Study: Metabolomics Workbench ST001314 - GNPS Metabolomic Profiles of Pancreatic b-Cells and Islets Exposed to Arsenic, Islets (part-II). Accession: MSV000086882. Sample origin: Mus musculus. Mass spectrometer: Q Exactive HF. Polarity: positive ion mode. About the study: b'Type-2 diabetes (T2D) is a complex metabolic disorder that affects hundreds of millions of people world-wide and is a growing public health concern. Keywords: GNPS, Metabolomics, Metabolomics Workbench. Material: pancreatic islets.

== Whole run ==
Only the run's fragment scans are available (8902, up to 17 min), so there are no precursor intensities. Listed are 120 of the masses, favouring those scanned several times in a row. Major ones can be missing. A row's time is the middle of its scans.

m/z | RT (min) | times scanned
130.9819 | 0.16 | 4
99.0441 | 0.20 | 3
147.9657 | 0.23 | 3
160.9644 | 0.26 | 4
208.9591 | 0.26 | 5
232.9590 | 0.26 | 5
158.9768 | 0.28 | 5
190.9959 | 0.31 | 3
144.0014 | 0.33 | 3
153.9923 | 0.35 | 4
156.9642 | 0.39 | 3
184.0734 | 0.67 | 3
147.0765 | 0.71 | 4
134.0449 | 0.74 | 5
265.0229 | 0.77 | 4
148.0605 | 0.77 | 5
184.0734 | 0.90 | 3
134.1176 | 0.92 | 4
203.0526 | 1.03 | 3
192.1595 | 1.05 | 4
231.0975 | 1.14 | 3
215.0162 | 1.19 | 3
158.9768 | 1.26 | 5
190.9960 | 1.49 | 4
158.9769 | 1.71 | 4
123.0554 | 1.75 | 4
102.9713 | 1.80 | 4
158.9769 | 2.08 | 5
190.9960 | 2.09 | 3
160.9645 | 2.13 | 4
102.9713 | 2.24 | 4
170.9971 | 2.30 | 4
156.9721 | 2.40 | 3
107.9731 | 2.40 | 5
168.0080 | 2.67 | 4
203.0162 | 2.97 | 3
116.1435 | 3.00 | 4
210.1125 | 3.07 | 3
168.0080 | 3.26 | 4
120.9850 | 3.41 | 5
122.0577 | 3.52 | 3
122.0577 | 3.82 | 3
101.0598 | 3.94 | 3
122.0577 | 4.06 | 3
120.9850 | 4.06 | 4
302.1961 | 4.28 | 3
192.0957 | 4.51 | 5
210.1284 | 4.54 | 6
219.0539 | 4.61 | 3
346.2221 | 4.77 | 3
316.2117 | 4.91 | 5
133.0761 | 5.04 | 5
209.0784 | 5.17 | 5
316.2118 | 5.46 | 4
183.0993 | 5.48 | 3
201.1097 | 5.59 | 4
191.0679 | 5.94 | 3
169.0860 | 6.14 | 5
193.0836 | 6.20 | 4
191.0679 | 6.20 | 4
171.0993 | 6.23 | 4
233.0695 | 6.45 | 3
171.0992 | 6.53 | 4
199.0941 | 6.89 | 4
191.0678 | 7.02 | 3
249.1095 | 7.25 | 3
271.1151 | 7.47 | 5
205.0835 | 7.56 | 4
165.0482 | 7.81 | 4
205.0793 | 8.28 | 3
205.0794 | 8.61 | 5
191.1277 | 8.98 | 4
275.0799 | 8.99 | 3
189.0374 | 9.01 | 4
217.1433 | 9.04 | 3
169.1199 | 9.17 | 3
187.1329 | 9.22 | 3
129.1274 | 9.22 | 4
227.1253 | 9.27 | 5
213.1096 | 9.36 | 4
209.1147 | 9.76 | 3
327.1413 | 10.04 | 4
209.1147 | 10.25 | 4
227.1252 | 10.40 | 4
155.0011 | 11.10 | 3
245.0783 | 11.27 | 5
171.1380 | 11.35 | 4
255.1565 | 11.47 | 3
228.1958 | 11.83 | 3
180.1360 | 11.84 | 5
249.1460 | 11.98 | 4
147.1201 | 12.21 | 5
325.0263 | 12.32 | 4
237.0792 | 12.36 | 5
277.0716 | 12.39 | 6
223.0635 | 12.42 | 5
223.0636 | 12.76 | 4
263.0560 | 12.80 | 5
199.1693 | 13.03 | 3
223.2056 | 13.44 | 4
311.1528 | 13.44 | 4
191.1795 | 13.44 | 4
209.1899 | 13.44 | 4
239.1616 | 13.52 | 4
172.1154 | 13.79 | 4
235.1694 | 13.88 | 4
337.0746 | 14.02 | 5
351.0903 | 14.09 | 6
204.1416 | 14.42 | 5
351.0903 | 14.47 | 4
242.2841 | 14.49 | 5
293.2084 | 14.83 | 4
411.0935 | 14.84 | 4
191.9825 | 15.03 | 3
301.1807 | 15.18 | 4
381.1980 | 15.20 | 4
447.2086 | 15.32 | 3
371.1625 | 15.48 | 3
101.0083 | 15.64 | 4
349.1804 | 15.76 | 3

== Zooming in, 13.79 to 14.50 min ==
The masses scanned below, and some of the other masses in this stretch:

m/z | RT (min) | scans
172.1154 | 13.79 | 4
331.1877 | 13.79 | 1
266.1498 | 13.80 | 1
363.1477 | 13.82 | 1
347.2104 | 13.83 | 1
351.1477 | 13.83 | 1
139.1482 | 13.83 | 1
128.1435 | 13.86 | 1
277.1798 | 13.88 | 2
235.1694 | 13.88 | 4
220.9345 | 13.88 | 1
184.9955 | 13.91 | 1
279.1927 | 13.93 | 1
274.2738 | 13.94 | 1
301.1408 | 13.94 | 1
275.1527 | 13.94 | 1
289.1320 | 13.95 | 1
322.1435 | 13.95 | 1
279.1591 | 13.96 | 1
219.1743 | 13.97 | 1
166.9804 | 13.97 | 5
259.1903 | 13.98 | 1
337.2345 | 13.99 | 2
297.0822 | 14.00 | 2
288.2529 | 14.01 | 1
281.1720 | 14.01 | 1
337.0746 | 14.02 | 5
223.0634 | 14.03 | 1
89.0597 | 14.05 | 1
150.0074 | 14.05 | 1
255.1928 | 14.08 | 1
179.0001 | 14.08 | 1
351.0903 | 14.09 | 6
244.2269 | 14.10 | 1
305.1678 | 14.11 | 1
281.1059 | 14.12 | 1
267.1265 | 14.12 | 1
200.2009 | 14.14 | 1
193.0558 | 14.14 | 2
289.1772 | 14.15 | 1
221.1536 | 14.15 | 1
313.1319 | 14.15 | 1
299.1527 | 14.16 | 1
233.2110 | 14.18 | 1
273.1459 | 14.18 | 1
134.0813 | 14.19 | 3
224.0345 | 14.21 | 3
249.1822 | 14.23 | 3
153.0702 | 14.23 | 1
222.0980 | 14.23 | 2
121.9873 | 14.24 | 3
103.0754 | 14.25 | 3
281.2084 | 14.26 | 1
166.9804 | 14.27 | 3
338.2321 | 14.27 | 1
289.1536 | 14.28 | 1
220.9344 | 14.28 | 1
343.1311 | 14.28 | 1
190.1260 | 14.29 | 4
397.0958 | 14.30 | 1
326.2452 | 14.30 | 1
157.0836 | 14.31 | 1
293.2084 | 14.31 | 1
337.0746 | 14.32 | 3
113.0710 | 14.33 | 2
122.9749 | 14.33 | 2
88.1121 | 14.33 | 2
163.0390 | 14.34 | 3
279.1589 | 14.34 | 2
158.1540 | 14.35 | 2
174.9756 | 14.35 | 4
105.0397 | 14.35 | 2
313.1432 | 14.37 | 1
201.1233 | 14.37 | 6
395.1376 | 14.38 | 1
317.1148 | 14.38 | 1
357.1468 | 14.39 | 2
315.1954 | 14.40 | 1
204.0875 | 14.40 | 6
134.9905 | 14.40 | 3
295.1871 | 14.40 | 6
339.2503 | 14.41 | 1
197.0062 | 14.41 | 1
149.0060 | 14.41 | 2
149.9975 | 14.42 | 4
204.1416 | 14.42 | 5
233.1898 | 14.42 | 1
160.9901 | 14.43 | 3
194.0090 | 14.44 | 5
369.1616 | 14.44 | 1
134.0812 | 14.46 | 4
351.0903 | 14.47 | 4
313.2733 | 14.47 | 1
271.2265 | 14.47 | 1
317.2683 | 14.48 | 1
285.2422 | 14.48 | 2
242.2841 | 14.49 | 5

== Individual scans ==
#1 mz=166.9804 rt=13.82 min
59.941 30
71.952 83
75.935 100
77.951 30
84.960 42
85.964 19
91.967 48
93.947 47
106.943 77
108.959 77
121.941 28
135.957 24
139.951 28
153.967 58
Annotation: Likely inorganic or metal-containing ion. Confidence 0.80.

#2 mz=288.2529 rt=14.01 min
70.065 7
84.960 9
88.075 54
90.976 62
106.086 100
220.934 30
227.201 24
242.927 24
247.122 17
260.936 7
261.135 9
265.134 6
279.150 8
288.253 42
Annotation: Tentative composition C16H34NO3+. This spectrum alone may not be enough to confirm it. Confidence 0.65.
Peaks: 70.065 C4H8N+; 88.075 C4H10NO+; 106.086 C4H12NO2+; 227.201 C14H27O2+; 288.253 C16H34NO3+ precursor

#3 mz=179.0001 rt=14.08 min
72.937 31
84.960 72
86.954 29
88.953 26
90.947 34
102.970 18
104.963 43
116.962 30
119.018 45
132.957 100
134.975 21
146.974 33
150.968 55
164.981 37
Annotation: Likely inorganic or metal-containing ion. Confidence 0.80.

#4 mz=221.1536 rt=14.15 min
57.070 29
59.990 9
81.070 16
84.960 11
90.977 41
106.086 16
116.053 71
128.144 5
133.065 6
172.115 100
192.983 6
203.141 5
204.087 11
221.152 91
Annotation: Tentative composition C14H21O2+. Some main peaks are unassigned, so the spectrum may be mixed.

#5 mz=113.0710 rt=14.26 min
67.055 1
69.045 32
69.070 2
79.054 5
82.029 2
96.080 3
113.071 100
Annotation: Tentatively OCCn1ccnc1 (C5H8N2O, [M+H]+). Confidence 0.59.
Ranked candidates for C5H8N2O [M+H]+: OCCn1ccnc1 (0.59); none of these (0.41)
Peaks: 69.045 C3H5N2+; 82.029 C4H4NO+; 113.071 C5H9N2O+ precursor

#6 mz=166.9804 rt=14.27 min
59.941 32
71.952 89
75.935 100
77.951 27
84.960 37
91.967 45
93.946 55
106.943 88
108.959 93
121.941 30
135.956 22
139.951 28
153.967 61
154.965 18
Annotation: Likely inorganic or metal-containing ion. Confidence 0.80.

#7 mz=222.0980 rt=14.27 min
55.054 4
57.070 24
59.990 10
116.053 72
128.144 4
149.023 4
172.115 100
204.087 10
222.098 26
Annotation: Tentatively hydroxy N,N-dibutylcarbamodithioate, CCCCN(CCCC)C(=S)SO (C9H19NOS2, [M+H]+). Confidence 0.60. Class: Organonitrogen compounds.
Ranked candidates for C9H19NOS2 [M+H]+: hydroxy N,N-dibutylcarbamodithioate, CCCCN(CCCC)C(=S)SO (0.60); none of these (0.40)
Peaks: 55.054 C4H7+; 57.070 C4H9+; 59.990 CH2NS+; 116.053 C5H10NS+; 128.144 C8H18N+; 172.115 C9H18NS+; 204.087 C9H18NS2+; 222.098 C9H20NOS2+ precursor

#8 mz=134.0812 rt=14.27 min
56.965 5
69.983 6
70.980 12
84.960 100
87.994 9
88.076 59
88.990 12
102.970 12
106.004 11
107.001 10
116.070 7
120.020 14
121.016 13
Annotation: Ion C5H12NO3+, likely [M+H]+ of C5H11NO3; structure open. Some main peaks are unassigned, so the spectrum may be mixed.

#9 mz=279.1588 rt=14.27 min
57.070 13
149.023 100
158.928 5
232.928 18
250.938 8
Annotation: Ion C16H23O4+, likely [M+H]+ of C16H22O4; structure open. Confidence 0.89. Class: Benzene and substituted derivatives.
Ranked candidates for C16H22O4 [M+H]+: Dibutyl phthalate, CCCCOC(=O)c1ccccc1C(=O)OCCCC (0.22); Diisobutyl phthalate, CC(C)COC(=O)c1ccccc1C(=O)OCC(C)C (0.12); Octyl hydrogen phthalate, CCCCCCCCOC(=O)c1ccccc1C(=O)O (0.05); none of these (0.61)
Peaks: 57.070 C4H9+; 149.023 C8H5O3+

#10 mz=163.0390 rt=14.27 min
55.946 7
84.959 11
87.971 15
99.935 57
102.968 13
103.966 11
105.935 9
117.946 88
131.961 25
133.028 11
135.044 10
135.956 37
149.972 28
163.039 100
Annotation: Likely inorganic or metal-containing ion. Confidence 0.80.

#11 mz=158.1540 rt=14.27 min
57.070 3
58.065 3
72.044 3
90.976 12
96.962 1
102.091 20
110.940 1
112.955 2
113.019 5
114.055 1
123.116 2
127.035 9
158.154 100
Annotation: Tentative composition C9H20NO+. Confidence 0.67.
Peaks: 57.070 C4H9+; 58.065 C3H8N+; 72.044 C3H6NO+; 102.091 C5H12NO+; 123.116 C9H15+; 158.154 C9H20NO+ precursor

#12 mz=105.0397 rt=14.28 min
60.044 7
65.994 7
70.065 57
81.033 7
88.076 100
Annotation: No confident match or formula.

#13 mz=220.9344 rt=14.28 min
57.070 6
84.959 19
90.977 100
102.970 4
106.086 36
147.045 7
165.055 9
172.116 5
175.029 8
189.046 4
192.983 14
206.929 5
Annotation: No confident match or formula.

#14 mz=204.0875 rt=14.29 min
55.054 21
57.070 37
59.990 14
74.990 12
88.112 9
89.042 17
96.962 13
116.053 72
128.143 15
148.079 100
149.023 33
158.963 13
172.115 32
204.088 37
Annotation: The ion is C9H18NS2+. Another ion of the same compound would help confirm this. Confidence 0.95.
Peaks: 55.054 C4H7+; 57.070 C4H9+; 59.990 CH2NS+; 88.112 C5H14N+; 89.042 C4H9S+; 116.053 C5H10NS+; 128.143 C8H18N+; 172.115 C9H18NS+; 204.088 C9H18NS2+ precursor

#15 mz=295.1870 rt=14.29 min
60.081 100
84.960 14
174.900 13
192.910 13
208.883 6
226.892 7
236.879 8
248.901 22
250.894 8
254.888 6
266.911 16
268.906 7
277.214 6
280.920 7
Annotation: Tentative composition C12H27N2O6+. This spectrum alone may not be enough to confirm it. Confidence 0.71.
Ranked candidates for C12H23NO6 [M+NH4]+: CCC(C)OC1OC(CO)C(O)C(O)C1NC(C)=O (0.06); CCCCOC1OC(CO)C(O)C(O)C1NC(C)=O (0.06); tert-Butyl 2-acetamido-2-deoxy-b-glucopyranoside, CC(=O)NC1C(OC(C)(C)C)OC(CO)C(O)C1O (0.05); none of these (0.83)
Peaks: 60.081 C3H10N+

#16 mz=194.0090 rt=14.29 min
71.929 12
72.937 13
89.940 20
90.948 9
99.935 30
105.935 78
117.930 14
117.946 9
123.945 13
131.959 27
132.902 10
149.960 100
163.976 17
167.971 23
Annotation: Likely inorganic or metal-containing ion. Confidence 0.80.

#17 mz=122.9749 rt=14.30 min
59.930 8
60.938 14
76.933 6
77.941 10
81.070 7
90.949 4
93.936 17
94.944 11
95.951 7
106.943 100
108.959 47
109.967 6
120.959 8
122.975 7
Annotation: Likely inorganic or metal-containing ion. Confidence 0.80.

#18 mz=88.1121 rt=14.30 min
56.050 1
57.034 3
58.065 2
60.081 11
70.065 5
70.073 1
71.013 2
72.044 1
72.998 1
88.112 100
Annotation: Ion C5H14N+, likely [M+H]+ of C5H13N; structure open.

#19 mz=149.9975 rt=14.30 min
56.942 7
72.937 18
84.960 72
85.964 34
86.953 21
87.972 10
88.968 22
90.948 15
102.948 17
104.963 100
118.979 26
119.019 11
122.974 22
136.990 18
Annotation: Likely inorganic or metal-containing ion. Confidence 0.80.

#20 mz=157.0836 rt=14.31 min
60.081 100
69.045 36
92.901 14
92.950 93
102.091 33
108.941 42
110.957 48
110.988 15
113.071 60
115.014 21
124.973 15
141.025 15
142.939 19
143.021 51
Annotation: No confident match or formula.

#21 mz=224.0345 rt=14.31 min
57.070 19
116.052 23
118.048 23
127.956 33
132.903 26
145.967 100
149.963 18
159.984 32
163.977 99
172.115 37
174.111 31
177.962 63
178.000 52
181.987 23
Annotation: Likely inorganic or metal-containing ion. Confidence 0.80.

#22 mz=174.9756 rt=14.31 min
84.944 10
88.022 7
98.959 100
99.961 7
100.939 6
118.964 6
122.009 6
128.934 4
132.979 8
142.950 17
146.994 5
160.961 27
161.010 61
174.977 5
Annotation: Likely inorganic or metal-containing ion. Confidence 0.80.

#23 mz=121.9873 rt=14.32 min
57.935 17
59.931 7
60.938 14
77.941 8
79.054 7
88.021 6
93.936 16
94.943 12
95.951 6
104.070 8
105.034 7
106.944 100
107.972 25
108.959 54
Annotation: Likely inorganic or metal-containing ion. Confidence 0.80.

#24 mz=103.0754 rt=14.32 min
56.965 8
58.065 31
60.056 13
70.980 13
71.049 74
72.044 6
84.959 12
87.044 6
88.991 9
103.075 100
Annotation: Ion C5H11O2+, likely [M+H]+ of C5H10O2; structure open.

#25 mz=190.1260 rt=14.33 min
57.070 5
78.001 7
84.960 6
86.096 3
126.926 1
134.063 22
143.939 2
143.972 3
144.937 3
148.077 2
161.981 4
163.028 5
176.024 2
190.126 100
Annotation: Tentative composition C9H20NOS+. Confidence 0.82.
Peaks: 57.070 C4H9+; 78.001 CH4NOS+; 86.096 C5H12N+; 134.063 C5H12NOS+; 190.126 C9H20NOS+ precursor

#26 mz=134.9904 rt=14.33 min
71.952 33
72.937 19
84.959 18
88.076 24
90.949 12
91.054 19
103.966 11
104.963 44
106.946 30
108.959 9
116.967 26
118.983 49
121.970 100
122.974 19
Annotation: Likely inorganic or metal-containing ion. Confidence 0.80.

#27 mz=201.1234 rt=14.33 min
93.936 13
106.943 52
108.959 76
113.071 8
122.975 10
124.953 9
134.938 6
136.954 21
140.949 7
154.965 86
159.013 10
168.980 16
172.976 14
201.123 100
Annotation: Likely inorganic or metal-containing ion. Confidence 0.80.

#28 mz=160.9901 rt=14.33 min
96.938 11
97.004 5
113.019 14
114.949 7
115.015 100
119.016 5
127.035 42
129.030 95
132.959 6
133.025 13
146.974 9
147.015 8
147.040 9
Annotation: Reads as magnesium adduct ion (MgC7H5OS+). Confidence 0.63.

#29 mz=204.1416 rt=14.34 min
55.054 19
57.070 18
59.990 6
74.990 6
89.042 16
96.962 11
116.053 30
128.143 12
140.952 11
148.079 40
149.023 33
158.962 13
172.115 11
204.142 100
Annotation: Ion C10H22NOS+, likely [M+H]+ of C10H21NOS; structure open. Confidence 0.78.
Ranked candidates for C10H21NOS [M+H]+: O-methyl N,N-dibutylcarbamothioate, CCCCN(CCCC)C(=S)OC (0.48); none of these (0.52)
Peaks: 55.054 C4H7+; 57.070 C4H9+; 59.990 CH2NS+; 74.990 C2H3OS+; 89.042 C4H9S+; 116.053 C5H10NS+; 128.143 C8H18N+; 148.079 C6H14NOS+; 172.115 C9H18NS+; 204.142 C10H22NOS+ precursor

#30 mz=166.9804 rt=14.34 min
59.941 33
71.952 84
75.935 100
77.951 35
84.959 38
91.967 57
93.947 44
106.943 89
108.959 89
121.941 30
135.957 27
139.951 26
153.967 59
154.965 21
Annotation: Likely inorganic or metal-containing ion. Confidence 0.80.

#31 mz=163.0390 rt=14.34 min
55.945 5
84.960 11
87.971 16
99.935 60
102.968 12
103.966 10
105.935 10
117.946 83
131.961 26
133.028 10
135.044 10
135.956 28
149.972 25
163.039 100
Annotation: Likely inorganic or metal-containing ion. Confidence 0.80.

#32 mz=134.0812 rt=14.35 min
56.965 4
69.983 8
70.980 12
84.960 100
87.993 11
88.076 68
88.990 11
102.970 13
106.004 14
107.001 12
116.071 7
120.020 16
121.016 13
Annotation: Ion C5H12NO3+, likely [M+H]+ of C5H11NO3; structure open. Some main peaks are unassigned, so the spectrum may be mixed.

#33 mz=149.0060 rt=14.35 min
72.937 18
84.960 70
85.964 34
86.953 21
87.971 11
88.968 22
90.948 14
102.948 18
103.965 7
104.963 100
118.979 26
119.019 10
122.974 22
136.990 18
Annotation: Likely inorganic or metal-containing ion. Confidence 0.80.

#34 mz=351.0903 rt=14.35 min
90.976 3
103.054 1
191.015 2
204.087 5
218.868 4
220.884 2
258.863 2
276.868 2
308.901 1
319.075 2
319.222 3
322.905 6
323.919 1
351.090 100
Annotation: No annotation.

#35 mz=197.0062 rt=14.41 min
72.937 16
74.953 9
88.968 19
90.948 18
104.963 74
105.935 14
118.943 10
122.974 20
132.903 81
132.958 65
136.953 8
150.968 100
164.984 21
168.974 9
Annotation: Likely inorganic or metal-containing ion. Confidence 0.80.

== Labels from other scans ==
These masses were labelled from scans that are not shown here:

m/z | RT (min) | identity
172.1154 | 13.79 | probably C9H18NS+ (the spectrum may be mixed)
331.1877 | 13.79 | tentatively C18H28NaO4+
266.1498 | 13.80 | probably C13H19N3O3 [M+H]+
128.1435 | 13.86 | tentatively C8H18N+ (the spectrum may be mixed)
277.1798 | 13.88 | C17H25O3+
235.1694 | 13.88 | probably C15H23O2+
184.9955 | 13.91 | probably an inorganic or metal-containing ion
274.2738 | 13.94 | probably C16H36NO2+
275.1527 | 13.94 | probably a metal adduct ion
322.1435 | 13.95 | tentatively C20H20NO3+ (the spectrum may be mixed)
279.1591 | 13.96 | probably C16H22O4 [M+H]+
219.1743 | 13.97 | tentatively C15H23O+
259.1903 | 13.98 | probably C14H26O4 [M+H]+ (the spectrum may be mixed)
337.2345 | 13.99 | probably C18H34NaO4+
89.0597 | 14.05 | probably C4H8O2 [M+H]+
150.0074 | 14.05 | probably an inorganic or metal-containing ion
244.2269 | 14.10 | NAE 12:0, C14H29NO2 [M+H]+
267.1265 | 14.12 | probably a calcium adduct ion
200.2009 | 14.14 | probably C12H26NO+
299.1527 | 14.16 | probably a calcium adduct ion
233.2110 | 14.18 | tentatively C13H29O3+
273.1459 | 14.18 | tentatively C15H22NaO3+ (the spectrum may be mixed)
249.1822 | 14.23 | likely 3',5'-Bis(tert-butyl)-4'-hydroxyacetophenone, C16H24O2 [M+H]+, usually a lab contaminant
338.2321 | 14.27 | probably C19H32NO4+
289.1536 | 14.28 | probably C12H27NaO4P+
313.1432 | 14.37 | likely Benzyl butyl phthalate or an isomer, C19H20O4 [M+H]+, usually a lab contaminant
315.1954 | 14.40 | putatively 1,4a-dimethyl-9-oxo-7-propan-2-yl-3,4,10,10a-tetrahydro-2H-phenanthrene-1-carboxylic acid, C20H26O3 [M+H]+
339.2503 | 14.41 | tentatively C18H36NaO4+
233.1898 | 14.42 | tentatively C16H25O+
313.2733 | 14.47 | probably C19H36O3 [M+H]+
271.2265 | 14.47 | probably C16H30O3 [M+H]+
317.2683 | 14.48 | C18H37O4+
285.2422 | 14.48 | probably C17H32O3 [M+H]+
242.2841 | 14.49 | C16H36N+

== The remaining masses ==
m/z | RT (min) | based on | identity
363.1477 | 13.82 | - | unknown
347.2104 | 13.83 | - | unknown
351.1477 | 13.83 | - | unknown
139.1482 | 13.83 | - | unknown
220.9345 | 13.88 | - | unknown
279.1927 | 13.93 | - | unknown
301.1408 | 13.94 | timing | probably [M+Na]+ of the molecule that gives 279.1591 (C16H22O4)
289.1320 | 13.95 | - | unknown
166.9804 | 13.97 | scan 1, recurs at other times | probably an inorganic or metal-containing ion (perhaps background, or a peak's tail)
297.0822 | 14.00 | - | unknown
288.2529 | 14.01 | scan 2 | tentatively C16H34NO3+
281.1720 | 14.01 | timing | probably [M+Na]+ of the molecule that gives 259.1903 (C14H26O4)
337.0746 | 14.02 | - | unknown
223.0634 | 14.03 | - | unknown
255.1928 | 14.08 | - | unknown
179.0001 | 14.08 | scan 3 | probably an inorganic or metal-containing ion
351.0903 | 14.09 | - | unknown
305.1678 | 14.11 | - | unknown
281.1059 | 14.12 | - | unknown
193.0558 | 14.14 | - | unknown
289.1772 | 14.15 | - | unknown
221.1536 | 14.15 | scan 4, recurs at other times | tentatively C14H21O2+ (the spectrum may be mixed) (perhaps background, or a peak's tail)
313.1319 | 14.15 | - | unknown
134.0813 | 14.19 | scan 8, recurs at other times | probably C5H11NO3 [M+H]+ (the spectrum may be mixed) (perhaps background, or a peak's tail)
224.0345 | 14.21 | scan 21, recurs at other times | probably an inorganic or metal-containing ion (perhaps background, or a peak's tail)
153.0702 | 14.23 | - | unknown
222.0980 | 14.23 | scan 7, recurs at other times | tentatively hydroxy N,N-dibutylcarbamodithioate, C9H19NOS2 [M+H]+, usually a lab contaminant (perhaps background, or a peak's tail)
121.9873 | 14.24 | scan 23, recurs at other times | probably an inorganic or metal-containing ion (perhaps background, or a peak's tail)
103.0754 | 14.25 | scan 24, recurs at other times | probably C5H10O2 [M+H]+ (perhaps background, or a peak's tail)
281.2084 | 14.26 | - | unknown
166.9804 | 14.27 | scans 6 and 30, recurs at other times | probably an inorganic or metal-containing ion (perhaps background, or a peak's tail)
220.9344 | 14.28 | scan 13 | unknown
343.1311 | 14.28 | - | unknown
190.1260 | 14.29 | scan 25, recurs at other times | tentatively C9H20NOS+ (perhaps background, or a peak's tail)
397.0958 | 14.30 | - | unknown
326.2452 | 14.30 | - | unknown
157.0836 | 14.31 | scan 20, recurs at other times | unknown (perhaps background, or a peak's tail)
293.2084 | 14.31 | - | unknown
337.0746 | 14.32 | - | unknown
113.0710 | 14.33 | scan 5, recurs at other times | tentatively OCCn1ccnc1, C5H8N2O [M+H]+ (perhaps background, or a peak's tail)
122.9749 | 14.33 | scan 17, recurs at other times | probably an inorganic or metal-containing ion (perhaps background, or a peak's tail)
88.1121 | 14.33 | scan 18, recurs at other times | probably C5H13N [M+H]+ (perhaps background, or a peak's tail)
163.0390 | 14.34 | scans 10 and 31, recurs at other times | probably an inorganic or metal-containing ion (perhaps background, or a peak's tail)
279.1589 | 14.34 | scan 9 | probably C16H22O4 [M+H]+
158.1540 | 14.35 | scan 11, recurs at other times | tentatively C9H20NO+ (perhaps background, or a peak's tail)
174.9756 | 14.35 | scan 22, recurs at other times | probably an inorganic or metal-containing ion (perhaps background, or a peak's tail)
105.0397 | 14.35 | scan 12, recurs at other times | unknown (perhaps background, or a peak's tail)
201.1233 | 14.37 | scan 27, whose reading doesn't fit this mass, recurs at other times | unknown (perhaps background, or a peak's tail)
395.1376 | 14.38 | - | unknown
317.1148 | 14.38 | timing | probably [M+K]+ of the molecule that gives 279.1589 (C16H22O4)
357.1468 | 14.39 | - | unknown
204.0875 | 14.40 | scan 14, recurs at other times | probably C9H18NS2+ (perhaps background, or a peak's tail)
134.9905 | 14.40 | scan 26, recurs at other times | probably an inorganic or metal-containing ion (perhaps background, or a peak's tail)
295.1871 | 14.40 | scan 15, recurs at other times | tentatively C12H27N2O6+ (perhaps background, or a peak's tail)
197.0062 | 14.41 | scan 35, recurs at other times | probably an inorganic or metal-containing ion (perhaps background, or a peak's tail)
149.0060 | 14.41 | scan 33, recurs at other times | probably an inorganic or metal-containing ion (perhaps background, or a peak's tail)
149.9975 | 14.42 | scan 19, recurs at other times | probably an inorganic or metal-containing ion (perhaps background, or a peak's tail)
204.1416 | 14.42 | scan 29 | probably C10H21NOS [M+H]+
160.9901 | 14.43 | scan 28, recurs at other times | probably a magnesium adduct ion (perhaps background, or a peak's tail)
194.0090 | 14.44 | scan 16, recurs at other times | probably an inorganic or metal-containing ion (perhaps background, or a peak's tail)
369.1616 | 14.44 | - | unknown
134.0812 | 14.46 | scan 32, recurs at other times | probably C5H11NO3 [M+H]+ (the spectrum may be mixed) (perhaps background, or a peak's tail)
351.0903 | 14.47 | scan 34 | unknown

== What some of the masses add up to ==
- At 13.96 min, 2 masses probably come from one molecule, C16H22O4: 279.1591 [M+H]+ and 301.1408 [M+Na]+.
- At 13.98 min, 2 masses probably come from one molecule, C14H26O4: 259.1903 [M+H]+ and 281.1720 [M+Na]+.
- At 14.34 min, 2 masses probably come from one molecule, C16H22O4: 279.1589 [M+H]+ and 317.1148 [M+K]+.